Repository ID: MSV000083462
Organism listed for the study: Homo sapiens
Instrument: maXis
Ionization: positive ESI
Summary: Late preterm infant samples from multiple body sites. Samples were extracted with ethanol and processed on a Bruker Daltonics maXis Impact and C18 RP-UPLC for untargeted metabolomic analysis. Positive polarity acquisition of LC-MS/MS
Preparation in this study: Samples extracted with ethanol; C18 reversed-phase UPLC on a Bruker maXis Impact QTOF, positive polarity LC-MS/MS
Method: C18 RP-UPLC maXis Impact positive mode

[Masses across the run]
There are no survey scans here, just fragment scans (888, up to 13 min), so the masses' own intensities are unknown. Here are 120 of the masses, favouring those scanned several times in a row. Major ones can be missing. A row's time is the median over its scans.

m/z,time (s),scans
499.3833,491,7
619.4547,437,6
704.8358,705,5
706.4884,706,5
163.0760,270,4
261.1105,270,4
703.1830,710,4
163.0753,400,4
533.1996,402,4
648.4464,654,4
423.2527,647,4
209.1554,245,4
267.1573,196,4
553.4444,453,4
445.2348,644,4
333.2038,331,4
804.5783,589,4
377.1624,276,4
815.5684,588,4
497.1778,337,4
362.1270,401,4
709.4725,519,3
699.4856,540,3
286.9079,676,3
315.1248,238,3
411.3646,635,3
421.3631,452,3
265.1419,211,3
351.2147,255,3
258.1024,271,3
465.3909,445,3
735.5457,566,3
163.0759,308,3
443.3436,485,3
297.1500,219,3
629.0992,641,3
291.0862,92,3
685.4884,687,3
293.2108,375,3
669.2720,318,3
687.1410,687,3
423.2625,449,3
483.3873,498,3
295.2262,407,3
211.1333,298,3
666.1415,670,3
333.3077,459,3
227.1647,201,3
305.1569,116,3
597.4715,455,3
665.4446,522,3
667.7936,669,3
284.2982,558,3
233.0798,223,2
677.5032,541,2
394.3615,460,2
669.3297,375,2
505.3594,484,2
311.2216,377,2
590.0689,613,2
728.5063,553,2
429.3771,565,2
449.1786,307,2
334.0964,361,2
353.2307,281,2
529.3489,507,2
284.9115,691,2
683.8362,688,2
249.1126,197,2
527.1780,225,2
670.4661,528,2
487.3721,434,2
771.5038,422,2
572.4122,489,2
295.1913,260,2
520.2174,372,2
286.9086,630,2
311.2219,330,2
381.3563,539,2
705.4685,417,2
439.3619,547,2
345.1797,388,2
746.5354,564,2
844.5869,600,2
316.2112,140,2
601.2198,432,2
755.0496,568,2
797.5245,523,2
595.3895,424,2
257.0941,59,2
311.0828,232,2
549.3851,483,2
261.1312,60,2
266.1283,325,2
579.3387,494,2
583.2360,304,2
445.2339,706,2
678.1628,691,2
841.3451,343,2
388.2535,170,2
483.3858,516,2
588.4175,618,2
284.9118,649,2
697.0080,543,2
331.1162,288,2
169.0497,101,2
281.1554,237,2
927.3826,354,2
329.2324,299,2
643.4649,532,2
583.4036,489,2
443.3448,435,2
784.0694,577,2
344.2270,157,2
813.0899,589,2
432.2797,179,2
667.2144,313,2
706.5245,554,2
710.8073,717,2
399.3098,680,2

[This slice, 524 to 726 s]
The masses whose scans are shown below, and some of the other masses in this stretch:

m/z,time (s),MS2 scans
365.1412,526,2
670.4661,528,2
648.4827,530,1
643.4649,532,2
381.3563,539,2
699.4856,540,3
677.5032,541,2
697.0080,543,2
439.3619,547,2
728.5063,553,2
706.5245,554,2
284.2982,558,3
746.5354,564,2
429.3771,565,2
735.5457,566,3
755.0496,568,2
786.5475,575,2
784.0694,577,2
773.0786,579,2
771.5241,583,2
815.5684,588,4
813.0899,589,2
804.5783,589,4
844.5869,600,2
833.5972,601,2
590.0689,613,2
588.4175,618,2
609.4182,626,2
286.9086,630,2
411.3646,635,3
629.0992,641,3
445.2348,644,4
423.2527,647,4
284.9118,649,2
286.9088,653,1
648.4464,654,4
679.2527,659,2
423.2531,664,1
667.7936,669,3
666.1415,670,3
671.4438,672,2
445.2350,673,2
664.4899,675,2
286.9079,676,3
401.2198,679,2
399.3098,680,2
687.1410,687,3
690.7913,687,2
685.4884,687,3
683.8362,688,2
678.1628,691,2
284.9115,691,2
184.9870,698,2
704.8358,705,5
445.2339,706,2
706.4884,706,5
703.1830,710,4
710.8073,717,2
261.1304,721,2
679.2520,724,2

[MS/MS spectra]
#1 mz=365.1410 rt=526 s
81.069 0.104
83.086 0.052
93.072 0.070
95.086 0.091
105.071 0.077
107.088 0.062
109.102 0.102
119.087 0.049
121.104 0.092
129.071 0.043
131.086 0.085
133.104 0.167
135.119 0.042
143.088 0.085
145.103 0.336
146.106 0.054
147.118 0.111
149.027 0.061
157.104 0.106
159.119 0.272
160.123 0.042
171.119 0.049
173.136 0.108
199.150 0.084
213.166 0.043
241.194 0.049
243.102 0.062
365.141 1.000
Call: Ion formula probably C22H21O5+. Confidence 0.64.
Assigned peaks: 365.141: C22H21O5+ (precursor); 243.102: C15H15O3+ (C7H6O2 lost); 171.119: C13H15+ (C9H6O5 lost); 159.119: C12H15+; 147.118: C11H15+; 145.103: C11H13+; 131.086: C10H11+; 129.071: C10H9+; 119.087: C9H11+; 109.102: C8H13+; 105.071: C8H9+; 95.086: C7H11+; 83.086: C6H11+; 81.069: C6H9+

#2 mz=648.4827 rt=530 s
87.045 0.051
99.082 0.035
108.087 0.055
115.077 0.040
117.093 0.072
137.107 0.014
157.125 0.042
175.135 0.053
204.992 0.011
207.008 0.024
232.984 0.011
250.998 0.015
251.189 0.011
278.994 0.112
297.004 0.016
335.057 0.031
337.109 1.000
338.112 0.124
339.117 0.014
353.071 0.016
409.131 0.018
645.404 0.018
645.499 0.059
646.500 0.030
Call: By mass alone: 117.093 C6H13O2+, 87.045 C4H7O2+.

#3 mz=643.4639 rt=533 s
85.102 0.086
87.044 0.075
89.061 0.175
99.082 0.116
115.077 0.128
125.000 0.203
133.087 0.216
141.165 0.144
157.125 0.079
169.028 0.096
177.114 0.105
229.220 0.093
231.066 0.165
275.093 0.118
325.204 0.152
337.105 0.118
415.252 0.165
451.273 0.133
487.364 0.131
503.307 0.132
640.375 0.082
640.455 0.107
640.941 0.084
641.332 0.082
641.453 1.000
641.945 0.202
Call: Ion formula probably C32H67O12+.

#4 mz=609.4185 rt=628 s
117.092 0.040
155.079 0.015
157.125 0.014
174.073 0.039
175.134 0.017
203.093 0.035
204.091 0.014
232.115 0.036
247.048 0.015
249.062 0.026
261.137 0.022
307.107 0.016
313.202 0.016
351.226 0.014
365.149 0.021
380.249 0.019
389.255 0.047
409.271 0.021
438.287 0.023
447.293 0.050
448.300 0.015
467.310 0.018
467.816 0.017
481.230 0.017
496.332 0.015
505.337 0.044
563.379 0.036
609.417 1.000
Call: Mass differences fit C2H6O to 563.379. By mass alone: 157.125 C9H17O2+.

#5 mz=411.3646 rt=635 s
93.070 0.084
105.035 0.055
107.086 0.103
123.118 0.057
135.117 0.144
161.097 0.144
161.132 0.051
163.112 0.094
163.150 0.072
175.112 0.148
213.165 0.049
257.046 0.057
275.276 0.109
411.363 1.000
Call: Ion formula probably C29H47O+. Confidence 0.60.
Structure candidates for C29H46O [M+H]+, most likely first: CCC(C=CC(C)C1CCC2C3CC=C4CC(=O)CCC4(C)C3CCC12C)C(C)C 20%; CCC(CCC(C)C1CCC2C3CC=C4CC(=O)C=CC4(C)C3CCC12C)C(C)C 11%; CC=C(CCC(C)C1CCC2C3CC=C4CC(=O)CCC4(C)C3CCC12C)C(C)C 8%; none of these 61%
Assigned peaks: 411.363: C29H47O+ (precursor); 275.276: C20H35+ (C9H12O lost); 213.165: C16H21+ (C13H26O lost); 175.112: C12H15O+; 163.150: C12H19+; 163.112: C11H15O+; 161.132: C12H17+; 161.097: C11H13O+; 135.117: C10H15+; 123.118: C9H15+; 107.086: C8H11+; 105.035: C7H5O+; 93.070: C7H9+

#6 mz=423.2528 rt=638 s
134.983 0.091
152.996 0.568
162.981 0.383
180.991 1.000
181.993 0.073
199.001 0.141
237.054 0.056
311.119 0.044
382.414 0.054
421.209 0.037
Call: [M+H]+ of C20H39O7P; best candidate, uncertain: dibutyl 2-dibutoxyphosphorylbutanedioate, CCCCOC(=O)CC(C(=O)OCCCC)P(=O)(OCCCC)OCCCC. A better scan would help confirm this. Confidence 0.57.
Structure candidates for C20H39O7P [M+H]+, most likely first: dibutyl 2-dibutoxyphosphorylbutanedioate, CCCCOC(=O)CC(C(=O)OCCCC)P(=O)(OCCCC)OCCCC 57%; none of these 43%
Assigned peaks: 237.054: C8H14O6P+ (C12H26O lost); 180.991: C4H6O6P+; 152.996: C3H6O5P+; 134.983: C3H4O4P+

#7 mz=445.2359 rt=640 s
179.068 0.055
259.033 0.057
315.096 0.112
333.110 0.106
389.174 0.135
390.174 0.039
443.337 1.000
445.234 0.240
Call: Comes out with scan 6, and together they fit one molecule, C20H39O7P, as [M+H]+ there and [M+Na]+ here. So this ion is probably C20H39NaO7P+.

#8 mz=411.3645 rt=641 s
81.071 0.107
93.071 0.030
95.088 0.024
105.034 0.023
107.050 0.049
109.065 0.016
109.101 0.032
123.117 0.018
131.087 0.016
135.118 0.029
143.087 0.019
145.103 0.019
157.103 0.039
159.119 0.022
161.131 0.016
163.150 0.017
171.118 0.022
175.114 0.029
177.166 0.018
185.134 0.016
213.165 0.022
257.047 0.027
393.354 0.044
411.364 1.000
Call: Composition C29H47O+; not identified further. Confidence 0.96. Likely class: Steroids and steroid derivatives. A better scan would help confirm this.
Assigned peaks: 411.364: C29H47O+ (precursor); 393.354: C29H45+ (H2O lost); 213.165: C16H21+ (C13H26O lost); 185.134: C14H17+; 177.166: C13H21+; 175.114: C12H15O+; 171.118: C13H15+; 161.131: C12H17+; 159.119: C12H15+; 157.103: C12H13+; 143.087: C11H11+; 135.118: C10H15+; 131.087: C10H11+; 123.117: C9H15+; 109.101: C8H13+; 109.065: C7H9O+; 107.050: C7H7O+; 105.034: C7H5O+; 93.071: C7H9+; 81.071: C6H9+

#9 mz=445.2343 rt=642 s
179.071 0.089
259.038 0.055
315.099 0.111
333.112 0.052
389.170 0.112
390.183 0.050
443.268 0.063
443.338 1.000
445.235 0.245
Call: Appears at about the same time as scan 6, and the two masses fit one molecule, C20H39O7P, as [M+H]+ there and [M+Na]+ here. The ion is then C20H39NaO7P+.

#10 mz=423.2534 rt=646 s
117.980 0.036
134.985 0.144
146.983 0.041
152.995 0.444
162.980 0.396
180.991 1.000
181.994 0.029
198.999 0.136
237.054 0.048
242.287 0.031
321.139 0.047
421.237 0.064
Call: [M+H]+ of C20H39O7P; best candidate, uncertain: dibutyl 2-dibutoxyphosphorylbutanedioate, CCCCOC(=O)CC(C(=O)OCCCC)P(=O)(OCCCC)OCCCC. A better scan would help confirm this. Confidence 0.55.
Structure candidates for C20H39O7P [M+H]+, most likely first: dibutyl 2-dibutoxyphosphorylbutanedioate, CCCCOC(=O)CC(C(=O)OCCCC)P(=O)(OCCCC)OCCCC 55%; none of these 45%
Assigned peaks: 237.054: C8H14O6P+ (C12H26O lost); 198.999: C4H8O7P+; 180.991: C4H6O6P+; 162.980: C4H4O5P+; 152.995: C3H6O5P+; 146.983: C4H4O4P+; 134.985: C3H4O4P+

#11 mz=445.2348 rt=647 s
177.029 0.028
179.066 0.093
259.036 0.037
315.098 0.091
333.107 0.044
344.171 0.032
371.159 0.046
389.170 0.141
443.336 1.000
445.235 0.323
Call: Elutes with scan 6, and together they fit one molecule, C20H39O7P, as [M+H]+ there and [M+Na]+ here. That would make the ion C20H39NaO7P+.

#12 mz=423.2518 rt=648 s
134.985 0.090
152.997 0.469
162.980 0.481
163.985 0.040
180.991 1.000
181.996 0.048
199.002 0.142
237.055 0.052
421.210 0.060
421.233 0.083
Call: [M+H]+ of C20H39O7P; best candidate, uncertain: dibutyl 2-dibutoxyphosphorylbutanedioate, CCCCOC(=O)CC(C(=O)OCCCC)P(=O)(OCCCC)OCCCC. A better scan would help confirm this. Confidence 0.58.
Structure candidates for C20H39O7P [M+H]+, most likely first: dibutyl 2-dibutoxyphosphorylbutanedioate, CCCCOC(=O)CC(C(=O)OCCCC)P(=O)(OCCCC)OCCCC 58%; none of these 42%
Assigned peaks: 237.055: C8H14O6P+ (C12H26O lost); 180.991: C4H6O6P+; 162.980: C4H4O5P+; 152.997: C3H6O5P+; 134.985: C3H4O4P+

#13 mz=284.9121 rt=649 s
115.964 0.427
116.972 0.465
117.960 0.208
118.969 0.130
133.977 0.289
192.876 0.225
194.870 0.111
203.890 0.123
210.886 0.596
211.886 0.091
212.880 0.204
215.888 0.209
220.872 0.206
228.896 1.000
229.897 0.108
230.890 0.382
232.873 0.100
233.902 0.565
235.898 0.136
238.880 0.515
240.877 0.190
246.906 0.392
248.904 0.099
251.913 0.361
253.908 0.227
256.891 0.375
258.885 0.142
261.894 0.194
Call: Reads as inorganic or metal-containing ion. Confidence 0.80.

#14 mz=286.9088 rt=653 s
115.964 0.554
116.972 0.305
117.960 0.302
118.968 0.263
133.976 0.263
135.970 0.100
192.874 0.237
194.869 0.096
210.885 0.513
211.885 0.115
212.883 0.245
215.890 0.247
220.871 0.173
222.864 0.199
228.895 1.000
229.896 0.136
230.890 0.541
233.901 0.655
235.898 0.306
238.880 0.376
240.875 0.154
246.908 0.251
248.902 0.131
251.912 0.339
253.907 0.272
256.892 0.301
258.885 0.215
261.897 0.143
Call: Reads as inorganic or metal-containing ion. Confidence 0.80.

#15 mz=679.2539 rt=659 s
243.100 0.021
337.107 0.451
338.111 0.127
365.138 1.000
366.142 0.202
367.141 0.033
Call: Formula candidates: C40H39O10+, score 0.17.

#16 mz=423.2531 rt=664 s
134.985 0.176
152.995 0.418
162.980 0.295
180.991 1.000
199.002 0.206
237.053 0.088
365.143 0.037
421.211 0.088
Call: [M+H]+ of C20H39O7P; best candidate, uncertain: dibutyl 2-dibutoxyphosphorylbutanedioate, CCCCOC(=O)CC(C(=O)OCCCC)P(=O)(OCCCC)OCCCC. A better scan would help confirm this. Confidence 0.55.
Structure candidates for C20H39O7P [M+H]+, most likely first: dibutyl 2-dibutoxyphosphorylbutanedioate, CCCCOC(=O)CC(C(=O)OCCCC)P(=O)(OCCCC)OCCCC 55%; none of these 45%
Assigned peaks: 237.053: C8H14O6P+ (C12H26O lost); 180.991: C4H6O6P+; 162.980: C4H4O5P+; 152.995: C3H6O5P+; 134.985: C3H4O4P+

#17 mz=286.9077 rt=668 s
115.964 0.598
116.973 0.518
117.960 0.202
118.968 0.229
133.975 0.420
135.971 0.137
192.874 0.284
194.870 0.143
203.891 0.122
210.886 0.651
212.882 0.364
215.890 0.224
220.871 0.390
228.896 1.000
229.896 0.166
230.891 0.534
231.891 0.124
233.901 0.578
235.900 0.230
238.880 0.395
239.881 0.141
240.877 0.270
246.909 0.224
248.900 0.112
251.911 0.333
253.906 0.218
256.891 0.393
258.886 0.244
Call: Reads as inorganic or metal-containing ion. Confidence 0.80.

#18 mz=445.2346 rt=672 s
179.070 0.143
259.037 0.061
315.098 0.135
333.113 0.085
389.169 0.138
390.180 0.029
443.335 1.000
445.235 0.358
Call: Ion formula probably C20H39NaO7P+.

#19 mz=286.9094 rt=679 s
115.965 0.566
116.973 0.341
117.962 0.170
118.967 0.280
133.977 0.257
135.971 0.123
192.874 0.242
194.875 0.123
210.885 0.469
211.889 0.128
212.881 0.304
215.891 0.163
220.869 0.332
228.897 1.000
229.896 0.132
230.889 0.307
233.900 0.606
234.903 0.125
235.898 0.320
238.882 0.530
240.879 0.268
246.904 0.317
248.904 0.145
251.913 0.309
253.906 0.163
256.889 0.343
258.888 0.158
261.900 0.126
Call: Reads as inorganic or metal-containing ion. Confidence 0.80.

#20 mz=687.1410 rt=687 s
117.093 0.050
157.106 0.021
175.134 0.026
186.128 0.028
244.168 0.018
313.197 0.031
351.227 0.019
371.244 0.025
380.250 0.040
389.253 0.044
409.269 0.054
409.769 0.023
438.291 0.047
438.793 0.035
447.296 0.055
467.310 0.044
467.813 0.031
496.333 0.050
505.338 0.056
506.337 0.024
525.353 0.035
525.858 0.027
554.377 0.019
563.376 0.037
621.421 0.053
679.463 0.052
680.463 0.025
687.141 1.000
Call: By mass alone: 117.093 C6H13O2+.

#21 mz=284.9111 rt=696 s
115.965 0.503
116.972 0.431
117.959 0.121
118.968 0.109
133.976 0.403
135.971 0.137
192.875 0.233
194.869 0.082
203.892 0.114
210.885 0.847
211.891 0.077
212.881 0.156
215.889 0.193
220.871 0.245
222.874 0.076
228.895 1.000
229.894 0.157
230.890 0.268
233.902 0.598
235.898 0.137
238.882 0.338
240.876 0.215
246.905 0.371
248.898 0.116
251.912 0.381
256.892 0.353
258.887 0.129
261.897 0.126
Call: Reads as inorganic or metal-containing ion. Confidence 0.80.

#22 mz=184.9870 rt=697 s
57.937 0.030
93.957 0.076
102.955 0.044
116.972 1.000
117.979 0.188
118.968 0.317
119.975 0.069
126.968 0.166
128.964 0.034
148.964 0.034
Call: Reads as inorganic or metal-containing ion. Confidence 0.80.

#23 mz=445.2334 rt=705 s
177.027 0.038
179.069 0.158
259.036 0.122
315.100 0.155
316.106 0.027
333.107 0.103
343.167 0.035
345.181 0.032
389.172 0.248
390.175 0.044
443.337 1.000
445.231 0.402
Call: Ion formula probably C20H39NaO7P+.

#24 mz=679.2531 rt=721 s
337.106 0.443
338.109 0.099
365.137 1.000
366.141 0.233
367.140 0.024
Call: Formula candidates: C40H39O10+, score 0.14.

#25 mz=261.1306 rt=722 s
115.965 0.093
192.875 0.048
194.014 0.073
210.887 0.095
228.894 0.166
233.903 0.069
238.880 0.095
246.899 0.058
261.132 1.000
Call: Reads as inorganic or metal-containing ion. A better scan would help confirm this. Confidence 0.78.

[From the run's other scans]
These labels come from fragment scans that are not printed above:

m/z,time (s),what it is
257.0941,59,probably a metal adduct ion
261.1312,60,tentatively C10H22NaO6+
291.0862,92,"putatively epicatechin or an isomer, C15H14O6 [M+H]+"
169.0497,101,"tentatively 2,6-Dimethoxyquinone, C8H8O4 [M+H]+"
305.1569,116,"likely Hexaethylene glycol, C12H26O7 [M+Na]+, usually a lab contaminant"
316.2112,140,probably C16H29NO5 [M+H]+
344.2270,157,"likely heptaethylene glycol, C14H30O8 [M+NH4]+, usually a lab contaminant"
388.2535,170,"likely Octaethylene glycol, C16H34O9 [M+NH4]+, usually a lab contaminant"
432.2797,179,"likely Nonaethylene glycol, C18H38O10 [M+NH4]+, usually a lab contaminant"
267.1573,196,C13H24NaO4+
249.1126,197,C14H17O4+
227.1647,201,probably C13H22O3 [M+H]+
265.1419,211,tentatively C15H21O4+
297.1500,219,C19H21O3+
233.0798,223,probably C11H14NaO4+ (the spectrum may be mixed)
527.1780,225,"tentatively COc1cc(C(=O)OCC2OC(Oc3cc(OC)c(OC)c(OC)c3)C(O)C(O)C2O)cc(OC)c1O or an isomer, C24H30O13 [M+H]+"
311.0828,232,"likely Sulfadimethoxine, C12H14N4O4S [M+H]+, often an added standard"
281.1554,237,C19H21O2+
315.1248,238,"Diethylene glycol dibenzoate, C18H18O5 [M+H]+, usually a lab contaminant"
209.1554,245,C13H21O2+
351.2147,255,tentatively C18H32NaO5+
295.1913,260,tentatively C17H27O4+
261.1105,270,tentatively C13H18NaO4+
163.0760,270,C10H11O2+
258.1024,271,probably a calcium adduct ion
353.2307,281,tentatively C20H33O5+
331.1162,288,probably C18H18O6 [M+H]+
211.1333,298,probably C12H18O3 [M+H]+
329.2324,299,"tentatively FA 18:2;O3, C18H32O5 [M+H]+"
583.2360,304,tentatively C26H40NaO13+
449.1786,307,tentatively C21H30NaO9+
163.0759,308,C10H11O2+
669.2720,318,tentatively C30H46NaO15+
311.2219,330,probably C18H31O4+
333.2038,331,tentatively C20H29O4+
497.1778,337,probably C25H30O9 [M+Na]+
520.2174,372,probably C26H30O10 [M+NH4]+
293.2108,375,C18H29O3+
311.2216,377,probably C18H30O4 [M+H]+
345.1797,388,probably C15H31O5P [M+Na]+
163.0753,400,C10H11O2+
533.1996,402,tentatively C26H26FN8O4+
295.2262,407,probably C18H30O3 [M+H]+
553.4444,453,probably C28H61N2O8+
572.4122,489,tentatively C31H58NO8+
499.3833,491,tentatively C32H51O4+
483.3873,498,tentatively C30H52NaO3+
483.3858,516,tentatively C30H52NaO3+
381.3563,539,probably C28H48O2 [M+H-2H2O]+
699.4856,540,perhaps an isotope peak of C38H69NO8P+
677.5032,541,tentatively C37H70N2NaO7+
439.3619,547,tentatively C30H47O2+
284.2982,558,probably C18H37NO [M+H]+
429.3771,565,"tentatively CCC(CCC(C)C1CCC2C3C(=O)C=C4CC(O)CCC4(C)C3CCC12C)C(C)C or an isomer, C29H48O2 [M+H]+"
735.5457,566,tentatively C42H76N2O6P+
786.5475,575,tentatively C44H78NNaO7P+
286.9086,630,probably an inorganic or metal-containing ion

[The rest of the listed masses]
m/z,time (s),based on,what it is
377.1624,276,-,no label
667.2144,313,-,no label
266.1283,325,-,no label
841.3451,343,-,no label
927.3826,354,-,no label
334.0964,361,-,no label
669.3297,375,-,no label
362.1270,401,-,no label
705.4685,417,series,"likely an ethoxylated polymer, in a series 44.026 Da apart in neutral mass"
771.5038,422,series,"likely an ethoxylated polymer, in a series 44.026 Da apart in neutral mass"
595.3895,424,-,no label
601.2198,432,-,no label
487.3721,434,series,"likely an ethoxylated polymer, in a series 44.026 Da apart in neutral mass"
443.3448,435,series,"likely an ethoxylated polymer, in a series 44.026 Da apart in neutral mass"
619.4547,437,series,"likely an ethoxylated polymer, in a series 44.026 Da apart in neutral mass"
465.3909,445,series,"likely an ethoxylated polymer, in a series 44.026 Da apart in neutral mass"
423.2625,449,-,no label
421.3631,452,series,"likely an ethoxylated polymer, in a series 44.026 Da apart in neutral mass"
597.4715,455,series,"likely an ethoxylated polymer, in a series 44.026 Da apart in neutral mass"
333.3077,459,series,"likely an ethoxylated polymer, in a series 44.026 Da apart in neutral mass"
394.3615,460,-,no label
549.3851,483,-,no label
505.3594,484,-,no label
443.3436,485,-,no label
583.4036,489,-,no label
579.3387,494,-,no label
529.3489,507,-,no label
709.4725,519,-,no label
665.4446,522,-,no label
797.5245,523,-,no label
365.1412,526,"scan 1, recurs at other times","tentatively C22H21O5+ (perhaps background, or a peak's tail)"
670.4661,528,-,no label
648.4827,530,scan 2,no label
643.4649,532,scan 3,tentatively C32H67O12+
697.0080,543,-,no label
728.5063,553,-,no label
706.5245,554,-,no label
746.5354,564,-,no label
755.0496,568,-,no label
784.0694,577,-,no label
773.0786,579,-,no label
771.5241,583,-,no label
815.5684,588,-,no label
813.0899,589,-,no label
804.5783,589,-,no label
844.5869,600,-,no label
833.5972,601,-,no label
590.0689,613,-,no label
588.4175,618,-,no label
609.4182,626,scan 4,no label
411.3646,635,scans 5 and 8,tentatively C29H47O+
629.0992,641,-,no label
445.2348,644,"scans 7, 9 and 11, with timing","probably [M+Na]+ of the molecule that gives 423.2527 (tentatively dibutyl 2-dibutoxyphosphorylbutanedioate), usually a lab contaminant"
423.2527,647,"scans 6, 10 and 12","tentatively dibutyl 2-dibutoxyphosphorylbutanedioate, C20H39O7P [M+H]+, usually a lab contaminant"
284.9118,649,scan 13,probably an inorganic or metal-containing ion
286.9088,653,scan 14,probably an inorganic or metal-containing ion
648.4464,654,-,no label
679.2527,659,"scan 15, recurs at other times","no label (perhaps background, or a peak's tail)"
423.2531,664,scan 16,"tentatively dibutyl 2-dibutoxyphosphorylbutanedioate, C20H39O7P [M+H]+, usually a lab contaminant"
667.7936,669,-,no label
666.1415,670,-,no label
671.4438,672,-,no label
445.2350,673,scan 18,tentatively C20H39NaO7P+
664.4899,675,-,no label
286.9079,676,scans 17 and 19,probably an inorganic or metal-containing ion
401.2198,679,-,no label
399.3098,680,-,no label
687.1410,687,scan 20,no label
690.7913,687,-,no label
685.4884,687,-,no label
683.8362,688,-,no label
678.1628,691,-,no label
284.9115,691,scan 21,probably an inorganic or metal-containing ion
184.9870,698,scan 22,probably an inorganic or metal-containing ion
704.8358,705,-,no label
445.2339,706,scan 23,tentatively C20H39NaO7P+
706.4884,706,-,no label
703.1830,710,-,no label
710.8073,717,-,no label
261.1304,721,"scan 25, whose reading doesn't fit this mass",no label
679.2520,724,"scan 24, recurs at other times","no label (perhaps background, or a peak's tail)"

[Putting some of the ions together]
- At 647 s, 2 masses probably come from one molecule, tentatively dibutyl 2-dibutoxyphosphorylbutanedioate (C20H39O7P), usually a lab contaminant: 423.2527 [M+H]+ and 445.2348 [M+Na]+.